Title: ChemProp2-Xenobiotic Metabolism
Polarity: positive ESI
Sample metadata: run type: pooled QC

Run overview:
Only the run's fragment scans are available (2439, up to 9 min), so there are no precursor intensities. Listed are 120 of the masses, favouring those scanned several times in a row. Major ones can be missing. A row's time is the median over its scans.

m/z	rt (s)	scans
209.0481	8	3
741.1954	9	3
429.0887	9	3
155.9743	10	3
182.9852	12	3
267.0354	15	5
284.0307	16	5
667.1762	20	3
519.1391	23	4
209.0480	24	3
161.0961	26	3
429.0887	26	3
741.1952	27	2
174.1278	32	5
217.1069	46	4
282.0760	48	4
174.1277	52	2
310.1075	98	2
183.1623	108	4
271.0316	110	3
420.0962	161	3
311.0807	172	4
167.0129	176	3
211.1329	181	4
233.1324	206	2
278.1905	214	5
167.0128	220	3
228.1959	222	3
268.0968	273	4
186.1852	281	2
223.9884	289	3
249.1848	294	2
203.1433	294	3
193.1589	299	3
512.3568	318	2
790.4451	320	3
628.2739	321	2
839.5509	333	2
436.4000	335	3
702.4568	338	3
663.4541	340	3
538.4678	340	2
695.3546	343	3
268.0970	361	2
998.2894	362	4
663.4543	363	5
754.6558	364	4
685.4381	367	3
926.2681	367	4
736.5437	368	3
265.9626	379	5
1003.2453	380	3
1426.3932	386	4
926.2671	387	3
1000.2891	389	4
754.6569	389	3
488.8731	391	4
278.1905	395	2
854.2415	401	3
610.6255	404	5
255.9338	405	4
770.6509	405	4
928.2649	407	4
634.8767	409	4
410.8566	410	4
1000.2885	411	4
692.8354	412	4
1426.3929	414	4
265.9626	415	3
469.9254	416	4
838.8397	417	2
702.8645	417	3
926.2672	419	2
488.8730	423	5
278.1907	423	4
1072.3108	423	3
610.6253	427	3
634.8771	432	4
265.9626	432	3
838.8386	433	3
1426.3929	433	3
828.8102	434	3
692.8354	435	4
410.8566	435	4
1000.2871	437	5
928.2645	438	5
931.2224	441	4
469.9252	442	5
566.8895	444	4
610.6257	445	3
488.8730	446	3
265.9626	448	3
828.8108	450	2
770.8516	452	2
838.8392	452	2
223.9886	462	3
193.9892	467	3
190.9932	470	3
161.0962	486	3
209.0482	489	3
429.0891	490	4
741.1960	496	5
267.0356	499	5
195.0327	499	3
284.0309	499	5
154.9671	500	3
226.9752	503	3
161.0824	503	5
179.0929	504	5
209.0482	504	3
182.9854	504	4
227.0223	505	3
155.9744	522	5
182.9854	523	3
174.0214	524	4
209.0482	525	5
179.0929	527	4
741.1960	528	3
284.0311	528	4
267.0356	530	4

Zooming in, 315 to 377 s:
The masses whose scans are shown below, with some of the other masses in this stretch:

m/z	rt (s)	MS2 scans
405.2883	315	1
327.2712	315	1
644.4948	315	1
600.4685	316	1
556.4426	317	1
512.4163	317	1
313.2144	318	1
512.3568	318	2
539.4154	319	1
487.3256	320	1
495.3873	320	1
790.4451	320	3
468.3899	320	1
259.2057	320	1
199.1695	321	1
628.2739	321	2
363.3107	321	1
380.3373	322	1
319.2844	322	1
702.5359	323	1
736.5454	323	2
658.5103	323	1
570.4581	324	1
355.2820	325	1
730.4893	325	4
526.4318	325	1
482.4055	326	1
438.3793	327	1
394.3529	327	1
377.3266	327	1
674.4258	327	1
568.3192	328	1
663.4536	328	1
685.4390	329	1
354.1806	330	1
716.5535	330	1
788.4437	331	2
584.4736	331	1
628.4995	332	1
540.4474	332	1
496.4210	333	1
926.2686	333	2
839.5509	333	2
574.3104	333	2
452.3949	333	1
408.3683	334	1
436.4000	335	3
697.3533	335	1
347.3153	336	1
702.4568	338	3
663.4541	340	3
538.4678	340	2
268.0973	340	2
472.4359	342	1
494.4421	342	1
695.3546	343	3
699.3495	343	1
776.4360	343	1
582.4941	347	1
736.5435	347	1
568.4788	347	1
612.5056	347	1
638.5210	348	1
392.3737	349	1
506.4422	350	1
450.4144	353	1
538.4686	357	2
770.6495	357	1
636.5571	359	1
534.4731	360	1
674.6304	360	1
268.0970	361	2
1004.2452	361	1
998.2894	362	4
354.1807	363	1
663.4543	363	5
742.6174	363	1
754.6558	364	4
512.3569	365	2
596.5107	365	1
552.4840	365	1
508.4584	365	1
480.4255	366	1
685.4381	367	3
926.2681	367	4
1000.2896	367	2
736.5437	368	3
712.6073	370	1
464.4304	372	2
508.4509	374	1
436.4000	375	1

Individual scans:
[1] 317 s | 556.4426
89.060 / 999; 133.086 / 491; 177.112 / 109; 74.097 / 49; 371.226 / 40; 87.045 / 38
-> [M+NH4]+ of C28H58O9; probably Octaethylene glycol monododecyl ether, CCCCCCCCCCCCOCCOCCOCCOCCOCCOCCOCCOCCO or a near isomer. Class: Organooxygen compounds.
Fragment ions: 177.112 C8H17O4+; 133.086 C6H13O3+; 89.060 C4H9O2+

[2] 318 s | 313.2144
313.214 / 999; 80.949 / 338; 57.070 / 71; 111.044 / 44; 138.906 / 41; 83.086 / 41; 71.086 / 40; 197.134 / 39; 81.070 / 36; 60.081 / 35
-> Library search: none. No formula scored well. By mass alone: 83.086 C6H11+, 81.070 C6H9+, 71.086 C5H11+, 60.081 C3H10N+, 57.070 C4H9+.

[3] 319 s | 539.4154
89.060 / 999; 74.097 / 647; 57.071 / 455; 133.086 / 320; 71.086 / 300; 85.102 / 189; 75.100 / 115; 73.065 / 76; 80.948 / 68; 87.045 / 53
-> Appears at about the same time as scan 1, and together they fit one molecule, C28H58O9, as [M+NH4]+ there and [M+H]+ here. Tentatively Octaethylene glycol monododecyl ether, CCCCCCCCCCCCOCCOCCOCCOCCOCCOCCOCCOCCO or a related isomer (C28H58O9, [M+H]+). Class: Organooxygen compounds.
Fragment ions: 133.086 C6H13O3+; 89.060 C4H9O2+; 87.045 C4H7O2+; 85.102 C6H13+; 73.065 C4H9O+; 71.086 C5H11+; 57.071 C4H9+

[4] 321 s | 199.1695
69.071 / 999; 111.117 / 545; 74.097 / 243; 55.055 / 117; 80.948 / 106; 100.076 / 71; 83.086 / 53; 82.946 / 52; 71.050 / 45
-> Ion C12H23O2+, likely [M+H]+ of C12H22O2; structure open.
Fragment ions: 111.117 C8H15+ (C4H8O2 lost); 83.086 C6H11+; 71.050 C4H7O+; 69.071 C5H9+; 55.055 C4H7+

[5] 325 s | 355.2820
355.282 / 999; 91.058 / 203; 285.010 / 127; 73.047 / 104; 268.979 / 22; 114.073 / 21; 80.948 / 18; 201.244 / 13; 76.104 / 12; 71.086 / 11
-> Reads as siloxane background ion.

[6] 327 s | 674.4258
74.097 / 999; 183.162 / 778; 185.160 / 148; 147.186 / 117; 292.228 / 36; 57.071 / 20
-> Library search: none. Ranked ion formulas (unconfirmed): C38H60NO9+, score 0.28. By mass alone: 74.097 C4H12N+.

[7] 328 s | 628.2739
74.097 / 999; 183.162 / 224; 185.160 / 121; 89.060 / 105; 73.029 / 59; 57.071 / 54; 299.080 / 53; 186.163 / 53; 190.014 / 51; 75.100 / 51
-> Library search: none. Ranked ion formulas (unconfirmed): C31H43NNaO11+, score 0.40. By mass alone: 89.060 C4H9O2+, 74.097 C4H12N+, 73.029 C3H5O2+.

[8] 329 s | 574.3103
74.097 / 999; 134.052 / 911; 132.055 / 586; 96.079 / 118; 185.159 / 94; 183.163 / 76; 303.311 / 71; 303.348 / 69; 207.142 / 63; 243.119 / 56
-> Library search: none. No formula scored well. By mass alone: 132.055 C7H6N3+, 74.097 C4H12N+.

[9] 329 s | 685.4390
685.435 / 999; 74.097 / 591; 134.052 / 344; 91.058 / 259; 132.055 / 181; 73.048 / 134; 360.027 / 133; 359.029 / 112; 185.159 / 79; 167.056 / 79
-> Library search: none. No formula scored well. By mass alone: 74.097 C4H12N+.

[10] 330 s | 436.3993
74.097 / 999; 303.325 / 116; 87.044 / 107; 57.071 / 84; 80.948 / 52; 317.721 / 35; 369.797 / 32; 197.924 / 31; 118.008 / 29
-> Ion formula C24H54NO5+; adduct and structure open. Class: Organooxygen compounds. A better scan would help confirm this.
Fragment ions: 87.044 C4H7O2+; 57.071 C4H9+

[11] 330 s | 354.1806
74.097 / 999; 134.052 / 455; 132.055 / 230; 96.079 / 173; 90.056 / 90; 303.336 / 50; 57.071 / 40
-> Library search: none. No formula scored well. By mass alone: 90.056 C3H8NO2+, 74.097 C4H12N+.

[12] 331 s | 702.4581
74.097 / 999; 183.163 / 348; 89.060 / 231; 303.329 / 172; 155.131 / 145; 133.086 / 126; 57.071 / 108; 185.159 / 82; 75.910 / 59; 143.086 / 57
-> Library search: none. Ranked ion formulas (unconfirmed): C40H64NO9+, score 0.56. If right, neutral C40H63NO9, [M+H]+. Assuming C40H64NO9+: assigned ions: 143.086 C11H11+, 74.097 C4H12N+, 57.071 C4H9+.

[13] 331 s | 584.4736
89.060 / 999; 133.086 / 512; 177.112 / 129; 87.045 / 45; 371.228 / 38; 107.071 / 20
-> Tentatively CCCCCCCCCCCCCCOCCOCCOCCOCCOCCOCCOCCOCCO or a related isomer (C30H62O9, [M+NH4]+). Class: Organooxygen compounds.
Fragment ions: 177.112 C8H17O4+; 133.086 C6H13O3+; 89.060 C4H9O2+; 87.045 C4H7O2+

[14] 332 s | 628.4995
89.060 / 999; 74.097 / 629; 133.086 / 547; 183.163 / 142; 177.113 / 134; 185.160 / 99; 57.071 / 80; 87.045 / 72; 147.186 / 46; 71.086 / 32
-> Best ion formula, uncertain: C32H70NO10+. Class: Organooxygen compounds.
Fragment ions: 177.113 C8H17O4+; 133.086 C6H13O3+; 89.060 C4H9O2+; 87.045 C4H7O2+; 57.071 C4H9+

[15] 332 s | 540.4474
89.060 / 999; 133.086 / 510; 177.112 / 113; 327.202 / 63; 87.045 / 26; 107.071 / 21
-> Tentatively CCCCCCCCCCCCCCOCCOCCOCCOCCOCCOCCOCCO or a related isomer (C28H58O8, [M+NH4]+). Class: Organooxygen compounds.
Fragment ions: 327.202 C14H31O8+

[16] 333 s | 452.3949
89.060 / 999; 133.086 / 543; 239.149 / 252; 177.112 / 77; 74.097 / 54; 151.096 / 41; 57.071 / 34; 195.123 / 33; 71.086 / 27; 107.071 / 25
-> [M+NH4]+ of C24H50O6; probably CCCCCCCCCCCCCCOCCOCCOCCOCCOCCO or a near isomer. Class: Organooxygen compounds.
Fragment ions: 239.149 C10H23O6+; 151.096 C6H15O4+

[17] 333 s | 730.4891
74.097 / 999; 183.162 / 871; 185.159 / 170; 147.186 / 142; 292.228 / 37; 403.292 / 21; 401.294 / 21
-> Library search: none. Ranked ion formulas (unconfirmed): C42H68NO9+, score 0.48. By mass alone: 74.097 C4H12N+.

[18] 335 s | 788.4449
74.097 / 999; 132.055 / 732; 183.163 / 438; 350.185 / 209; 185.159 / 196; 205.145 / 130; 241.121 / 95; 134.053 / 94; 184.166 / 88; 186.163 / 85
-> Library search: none. No formula scored well. By mass alone: 132.055 C7H6N3+, 74.097 C4H12N+.

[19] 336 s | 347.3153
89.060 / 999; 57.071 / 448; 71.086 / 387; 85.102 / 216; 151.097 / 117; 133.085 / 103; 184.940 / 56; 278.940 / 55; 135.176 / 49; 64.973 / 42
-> [M+H]+ of C20H42O4; probably 2-[2-(2-tetradecoxyethoxy)ethoxy]ethanol, CCCCCCCCCCCCCCOCCOCCOCCO or a near isomer. Class: Organooxygen compounds.
Fragment ions: 151.097 C6H15O4+; 85.102 C6H13+; 71.086 C5H11+; 57.071 C4H9+

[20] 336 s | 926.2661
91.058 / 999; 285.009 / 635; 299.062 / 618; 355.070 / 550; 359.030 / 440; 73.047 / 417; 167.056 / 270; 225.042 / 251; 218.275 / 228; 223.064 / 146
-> Reads as siloxane background ion.

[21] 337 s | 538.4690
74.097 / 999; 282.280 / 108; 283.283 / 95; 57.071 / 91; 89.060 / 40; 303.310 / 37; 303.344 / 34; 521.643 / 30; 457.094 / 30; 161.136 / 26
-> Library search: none. No formula scored well. By mass alone: 74.097 C4H12N+, 57.071 C4H9+.

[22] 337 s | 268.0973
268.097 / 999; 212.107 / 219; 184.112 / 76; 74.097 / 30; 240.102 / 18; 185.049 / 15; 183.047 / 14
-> Ion formula C16H14NO3+; adduct and structure open. Class: Coumarins and derivatives.
Fragment ions: 268.097 precursor; 240.102 C15H14NO2+ (CO lost); 212.107 C14H14NO+ (C2O2 lost); 184.112 C13H14N+ (C3O3 lost)

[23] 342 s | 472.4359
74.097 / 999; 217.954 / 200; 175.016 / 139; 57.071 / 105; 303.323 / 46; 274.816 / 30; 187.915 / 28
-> Best ion formula, uncertain: C28H58NO4+. A better scan would help confirm this.
Fragment ions: 74.097 C4H12N+; 57.071 C4H9+

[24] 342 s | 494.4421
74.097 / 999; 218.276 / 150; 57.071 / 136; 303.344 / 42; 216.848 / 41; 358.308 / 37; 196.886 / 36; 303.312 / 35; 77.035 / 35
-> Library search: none. No formula scored well. By mass alone: 74.097 C4H12N+, 57.071 C4H9+.

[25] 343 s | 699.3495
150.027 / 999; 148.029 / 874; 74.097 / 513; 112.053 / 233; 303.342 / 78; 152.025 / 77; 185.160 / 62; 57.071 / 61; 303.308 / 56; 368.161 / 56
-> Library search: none. No formula scored well. By mass alone: 74.097 C4H12N+.

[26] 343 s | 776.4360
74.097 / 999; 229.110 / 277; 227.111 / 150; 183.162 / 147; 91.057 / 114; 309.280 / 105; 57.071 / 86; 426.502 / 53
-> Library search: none. No formula scored well. By mass alone: 74.097 C4H12N+, 57.071 C4H9+.

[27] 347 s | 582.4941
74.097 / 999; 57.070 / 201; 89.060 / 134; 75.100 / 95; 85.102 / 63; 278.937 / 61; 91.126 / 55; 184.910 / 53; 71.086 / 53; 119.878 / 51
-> Best ion formula, uncertain: C31H68NO8+.
Fragment ions: 85.102 C6H13+; 71.086 C5H11+; 57.070 C4H9+

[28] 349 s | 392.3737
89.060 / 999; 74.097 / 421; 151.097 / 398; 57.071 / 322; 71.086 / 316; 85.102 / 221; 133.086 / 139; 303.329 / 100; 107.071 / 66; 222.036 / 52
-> Best ion formula, uncertain: C22H50NO4+. Class: Organooxygen compounds.
Fragment ions: 151.097 C6H15O4+; 107.071 C4H11O3+; 85.102 C6H13+; 71.086 C5H11+; 57.071 C4H9+

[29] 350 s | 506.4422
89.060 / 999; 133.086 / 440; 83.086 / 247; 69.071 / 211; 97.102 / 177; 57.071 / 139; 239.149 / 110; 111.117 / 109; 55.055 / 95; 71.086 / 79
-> Tentatively CCCCCCCCC=CCCCCCCCCOCCOCCOCCOCCOCCO or a related isomer (C28H56O6, [M+NH4]+). Class: Organooxygen compounds.
Fragment ions: 239.149 C10H23O6+; 111.117 C8H15+; 97.102 C7H13+; 83.086 C6H11+; 71.086 C5H11+; 69.071 C5H9+; 57.071 C4H9+; 55.055 C4H7+

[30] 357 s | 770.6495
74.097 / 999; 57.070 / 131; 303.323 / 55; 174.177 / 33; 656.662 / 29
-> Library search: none. No formula scored well. By mass alone: 74.097 C4H12N+, 57.070 C4H9+.

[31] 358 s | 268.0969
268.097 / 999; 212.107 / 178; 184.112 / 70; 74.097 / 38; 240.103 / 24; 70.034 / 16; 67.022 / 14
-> Ion formula C16H14NO3+; adduct and structure open. Class: Coumarins and derivatives.
Fragment ions: 268.097 precursor; 240.103 C15H14NO2+ (CO lost); 212.107 C14H14NO+ (C2O2 lost); 184.112 C13H14N+ (C3O3 lost)

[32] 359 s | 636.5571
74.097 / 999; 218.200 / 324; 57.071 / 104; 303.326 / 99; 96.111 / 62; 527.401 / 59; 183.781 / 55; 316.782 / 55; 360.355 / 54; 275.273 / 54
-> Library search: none. No formula scored well. By mass alone: 74.097 C4H12N+, 57.071 C4H9+.

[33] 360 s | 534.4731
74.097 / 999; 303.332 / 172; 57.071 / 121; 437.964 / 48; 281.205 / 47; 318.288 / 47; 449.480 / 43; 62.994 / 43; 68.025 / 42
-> Best ion formula, uncertain: C30H64NO6+. Another ion of the same compound would help confirm this.
Fragment ions: 74.097 C4H12N+; 57.071 C4H9+

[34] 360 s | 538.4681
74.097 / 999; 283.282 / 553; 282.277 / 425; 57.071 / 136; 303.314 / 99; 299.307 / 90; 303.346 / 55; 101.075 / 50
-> Best ion formula, uncertain: C29H64NO7+. A better scan would help confirm this.
Fragment ions: 57.071 C4H9+

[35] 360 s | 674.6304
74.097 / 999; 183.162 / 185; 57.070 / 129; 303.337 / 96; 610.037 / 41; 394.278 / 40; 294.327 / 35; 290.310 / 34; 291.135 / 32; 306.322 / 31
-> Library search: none. Ranked ion formulas (unconfirmed): C40H84NO6+, score 0.60. By mass alone: 74.097 C4H12N+, 57.070 C4H9+.

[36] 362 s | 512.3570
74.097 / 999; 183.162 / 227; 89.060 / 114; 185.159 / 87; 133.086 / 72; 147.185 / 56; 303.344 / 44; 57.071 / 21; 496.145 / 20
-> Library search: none. Ranked ion formulas (unconfirmed): C28H50NO7+, score 0.10. By mass alone: 89.060 C4H9O2+, 74.097 C4H12N+.

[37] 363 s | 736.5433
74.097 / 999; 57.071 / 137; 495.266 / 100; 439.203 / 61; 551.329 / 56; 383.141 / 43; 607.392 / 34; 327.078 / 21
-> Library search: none. Ranked ion formulas (unconfirmed): C46H75NO4P+, score 0.12. By mass alone: 74.097 C4H12N+, 57.071 C4H9+.

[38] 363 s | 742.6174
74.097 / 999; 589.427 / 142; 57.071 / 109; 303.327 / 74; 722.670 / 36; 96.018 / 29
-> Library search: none. Ranked ion formulas (unconfirmed): C43H84NO8+, score 0.09. By mass alone: 74.097 C4H12N+, 57.071 C4H9+.

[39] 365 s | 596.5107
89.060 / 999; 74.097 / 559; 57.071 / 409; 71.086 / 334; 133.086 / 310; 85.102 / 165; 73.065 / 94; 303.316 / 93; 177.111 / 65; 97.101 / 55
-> Best ion formula, uncertain: C32H70NO8+. Class: Organooxygen compounds.
Fragment ions: 97.101 C7H13+; 85.102 C6H13+; 73.065 C4H9O+; 71.086 C5H11+; 57.071 C4H9+

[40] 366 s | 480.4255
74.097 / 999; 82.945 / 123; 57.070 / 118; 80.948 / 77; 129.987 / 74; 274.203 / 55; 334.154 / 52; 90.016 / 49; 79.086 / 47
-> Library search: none. No formula scored well. By mass alone: 74.097 C4H12N+, 57.070 C4H9+.

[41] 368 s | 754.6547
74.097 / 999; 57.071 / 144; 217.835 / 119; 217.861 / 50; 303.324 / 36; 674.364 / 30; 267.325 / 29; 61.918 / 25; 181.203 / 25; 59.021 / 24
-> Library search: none. Ranked ion formulas (unconfirmed): C45H88NO7+, score 0.51. If right, neutral C45H87NO7, [M+H]+. Assuming C45H88NO7+: assigned product ions: 74.097 C4H12N+, 57.071 C4H9+.

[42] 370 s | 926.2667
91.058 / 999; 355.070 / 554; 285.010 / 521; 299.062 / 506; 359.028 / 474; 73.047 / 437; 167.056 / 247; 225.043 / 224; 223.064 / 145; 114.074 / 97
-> Reads as siloxane background ion.

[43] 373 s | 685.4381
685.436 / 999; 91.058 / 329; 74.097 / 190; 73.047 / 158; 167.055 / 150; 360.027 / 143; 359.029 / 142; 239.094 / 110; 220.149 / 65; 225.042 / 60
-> Ion formula C42H63NaO4P+; adduct and structure open. Another ion of the same compound would help confirm this.

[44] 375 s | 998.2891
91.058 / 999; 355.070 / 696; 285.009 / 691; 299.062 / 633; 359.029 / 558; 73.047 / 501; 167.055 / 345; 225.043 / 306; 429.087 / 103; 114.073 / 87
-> Reads as siloxane background ion.

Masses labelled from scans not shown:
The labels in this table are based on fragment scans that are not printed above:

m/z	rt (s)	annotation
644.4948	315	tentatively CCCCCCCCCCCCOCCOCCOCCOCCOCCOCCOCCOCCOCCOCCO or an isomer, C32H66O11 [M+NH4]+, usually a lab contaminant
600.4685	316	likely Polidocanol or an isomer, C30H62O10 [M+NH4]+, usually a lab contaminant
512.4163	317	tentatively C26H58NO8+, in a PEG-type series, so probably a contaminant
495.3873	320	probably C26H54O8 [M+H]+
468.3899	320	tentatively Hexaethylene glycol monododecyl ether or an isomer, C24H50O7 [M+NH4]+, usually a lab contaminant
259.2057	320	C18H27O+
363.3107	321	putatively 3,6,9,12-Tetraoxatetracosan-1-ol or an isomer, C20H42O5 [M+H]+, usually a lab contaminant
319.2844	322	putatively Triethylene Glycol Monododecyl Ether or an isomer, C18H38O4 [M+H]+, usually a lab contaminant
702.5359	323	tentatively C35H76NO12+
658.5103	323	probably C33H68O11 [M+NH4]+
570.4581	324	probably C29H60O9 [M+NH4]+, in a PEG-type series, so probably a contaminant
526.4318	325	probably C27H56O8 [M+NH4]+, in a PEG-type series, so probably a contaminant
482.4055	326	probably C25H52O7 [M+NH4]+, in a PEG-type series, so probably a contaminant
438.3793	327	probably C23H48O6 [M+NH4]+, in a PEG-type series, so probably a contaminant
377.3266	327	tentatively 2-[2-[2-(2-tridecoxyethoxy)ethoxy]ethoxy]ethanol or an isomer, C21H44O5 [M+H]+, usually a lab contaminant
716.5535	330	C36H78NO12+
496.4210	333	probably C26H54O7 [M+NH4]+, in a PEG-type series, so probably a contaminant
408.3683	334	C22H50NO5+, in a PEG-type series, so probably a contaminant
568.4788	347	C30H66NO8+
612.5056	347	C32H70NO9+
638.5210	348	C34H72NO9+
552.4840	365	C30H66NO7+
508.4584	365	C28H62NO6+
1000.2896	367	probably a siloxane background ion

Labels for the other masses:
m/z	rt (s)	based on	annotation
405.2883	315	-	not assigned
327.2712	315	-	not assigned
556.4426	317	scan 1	likely Octaethylene glycol monododecyl ether or an isomer, C28H58O9 [M+NH4]+, usually a lab contaminant
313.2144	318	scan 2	not assigned
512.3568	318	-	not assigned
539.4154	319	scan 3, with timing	probably [M+H]+ of the molecule that gives 556.4426 (likely Octaethylene glycol monododecyl ether or an isomer), usually a lab contaminant
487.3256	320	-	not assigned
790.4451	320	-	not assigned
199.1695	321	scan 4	probably C12H22O2 [M+H]+
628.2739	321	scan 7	not assigned
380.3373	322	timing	probably [M+NH4]+ of the molecule that gives 363.3107 (putatively 3,6,9,12-Tetraoxatetracosan-1-ol or an isomer), usually a lab contaminant
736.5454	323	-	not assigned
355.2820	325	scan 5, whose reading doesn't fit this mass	not assigned
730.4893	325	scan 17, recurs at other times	not assigned (perhaps background, or a peak's tail)
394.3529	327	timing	probably [M+NH4]+ of the molecule that gives 377.3266 (C21H44O5), usually a lab contaminant
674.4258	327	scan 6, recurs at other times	not assigned (perhaps background, or a peak's tail)
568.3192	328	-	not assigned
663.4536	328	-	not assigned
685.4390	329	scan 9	not assigned
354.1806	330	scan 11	not assigned
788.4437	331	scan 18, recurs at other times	not assigned (perhaps background, or a peak's tail)
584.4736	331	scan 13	tentatively CCCCCCCCCCCCCCOCCOCCOCCOCCOCCOCCOCCOCCO or an isomer, C30H62O9 [M+NH4]+, usually a lab contaminant
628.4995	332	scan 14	tentatively C32H70NO10+, in a PEG-type series, so probably a contaminant
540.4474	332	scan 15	tentatively CCCCCCCCCCCCCCOCCOCCOCCOCCOCCOCCOCCO or an isomer, C28H58O8 [M+NH4]+, usually a lab contaminant
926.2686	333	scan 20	probably a siloxane background ion
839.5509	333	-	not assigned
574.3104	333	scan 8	not assigned
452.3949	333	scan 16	likely CCCCCCCCCCCCCCOCCOCCOCCOCCOCCO or an isomer, C24H50O6 [M+NH4]+, usually a lab contaminant
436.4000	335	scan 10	probably C24H54NO5+
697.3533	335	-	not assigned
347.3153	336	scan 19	likely 2-[2-(2-tetradecoxyethoxy)ethoxy]ethanol or an isomer, C20H42O4 [M+H]+, usually a lab contaminant
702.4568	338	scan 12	not assigned
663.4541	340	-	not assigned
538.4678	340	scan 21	not assigned
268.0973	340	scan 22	C16H14NO3+
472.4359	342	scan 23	tentatively C28H58NO4+
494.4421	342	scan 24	not assigned
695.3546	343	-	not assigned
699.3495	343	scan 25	not assigned
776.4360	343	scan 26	not assigned
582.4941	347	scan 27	tentatively C31H68NO8+
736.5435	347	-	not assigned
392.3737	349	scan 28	tentatively C22H50NO4+
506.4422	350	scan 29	tentatively CCCCCCCCC=CCCCCCCCCOCCOCCOCCOCCOCCO or an isomer, C28H56O6 [M+NH4]+, usually a lab contaminant
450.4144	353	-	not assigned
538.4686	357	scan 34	tentatively C29H64NO7+
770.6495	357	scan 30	not assigned
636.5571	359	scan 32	not assigned
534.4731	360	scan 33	tentatively C30H64NO6+
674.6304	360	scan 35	not assigned
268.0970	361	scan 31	C16H14NO3+
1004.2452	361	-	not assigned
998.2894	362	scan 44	probably a siloxane background ion
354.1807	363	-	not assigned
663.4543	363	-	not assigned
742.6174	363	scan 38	not assigned
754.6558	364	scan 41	not assigned
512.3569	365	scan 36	not assigned
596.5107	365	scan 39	tentatively C32H70NO8+
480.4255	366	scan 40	not assigned
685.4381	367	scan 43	probably C42H63NaO4P+
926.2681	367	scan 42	probably a siloxane background ion
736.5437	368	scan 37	not assigned
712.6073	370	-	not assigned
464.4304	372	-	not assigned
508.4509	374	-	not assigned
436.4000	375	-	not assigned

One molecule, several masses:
- At 317 s, 2 masses probably come from one molecule, likely Octaethylene glycol monododecyl ether or an isomer (C28H58O9), usually a lab contaminant: 556.4426 [M+NH4]+ and 539.4154 [M+H]+.
- At 321 s, 2 masses probably come from one molecule, putatively 3,6,9,12-Tetraoxatetracosan-1-ol or an isomer (C20H42O5), usually a lab contaminant: 363.3107 [M+H]+ and 380.3373 [M+NH4]+.
- At 327 s, 2 masses probably come from one molecule, tentatively 2-[2-[2-(2-tridecoxyethoxy)ethoxy]ethoxy]ethanol or an isomer (C21H44O5), usually a lab contaminant: 377.3266 [M+H]+ and 394.3529 [M+NH4]+.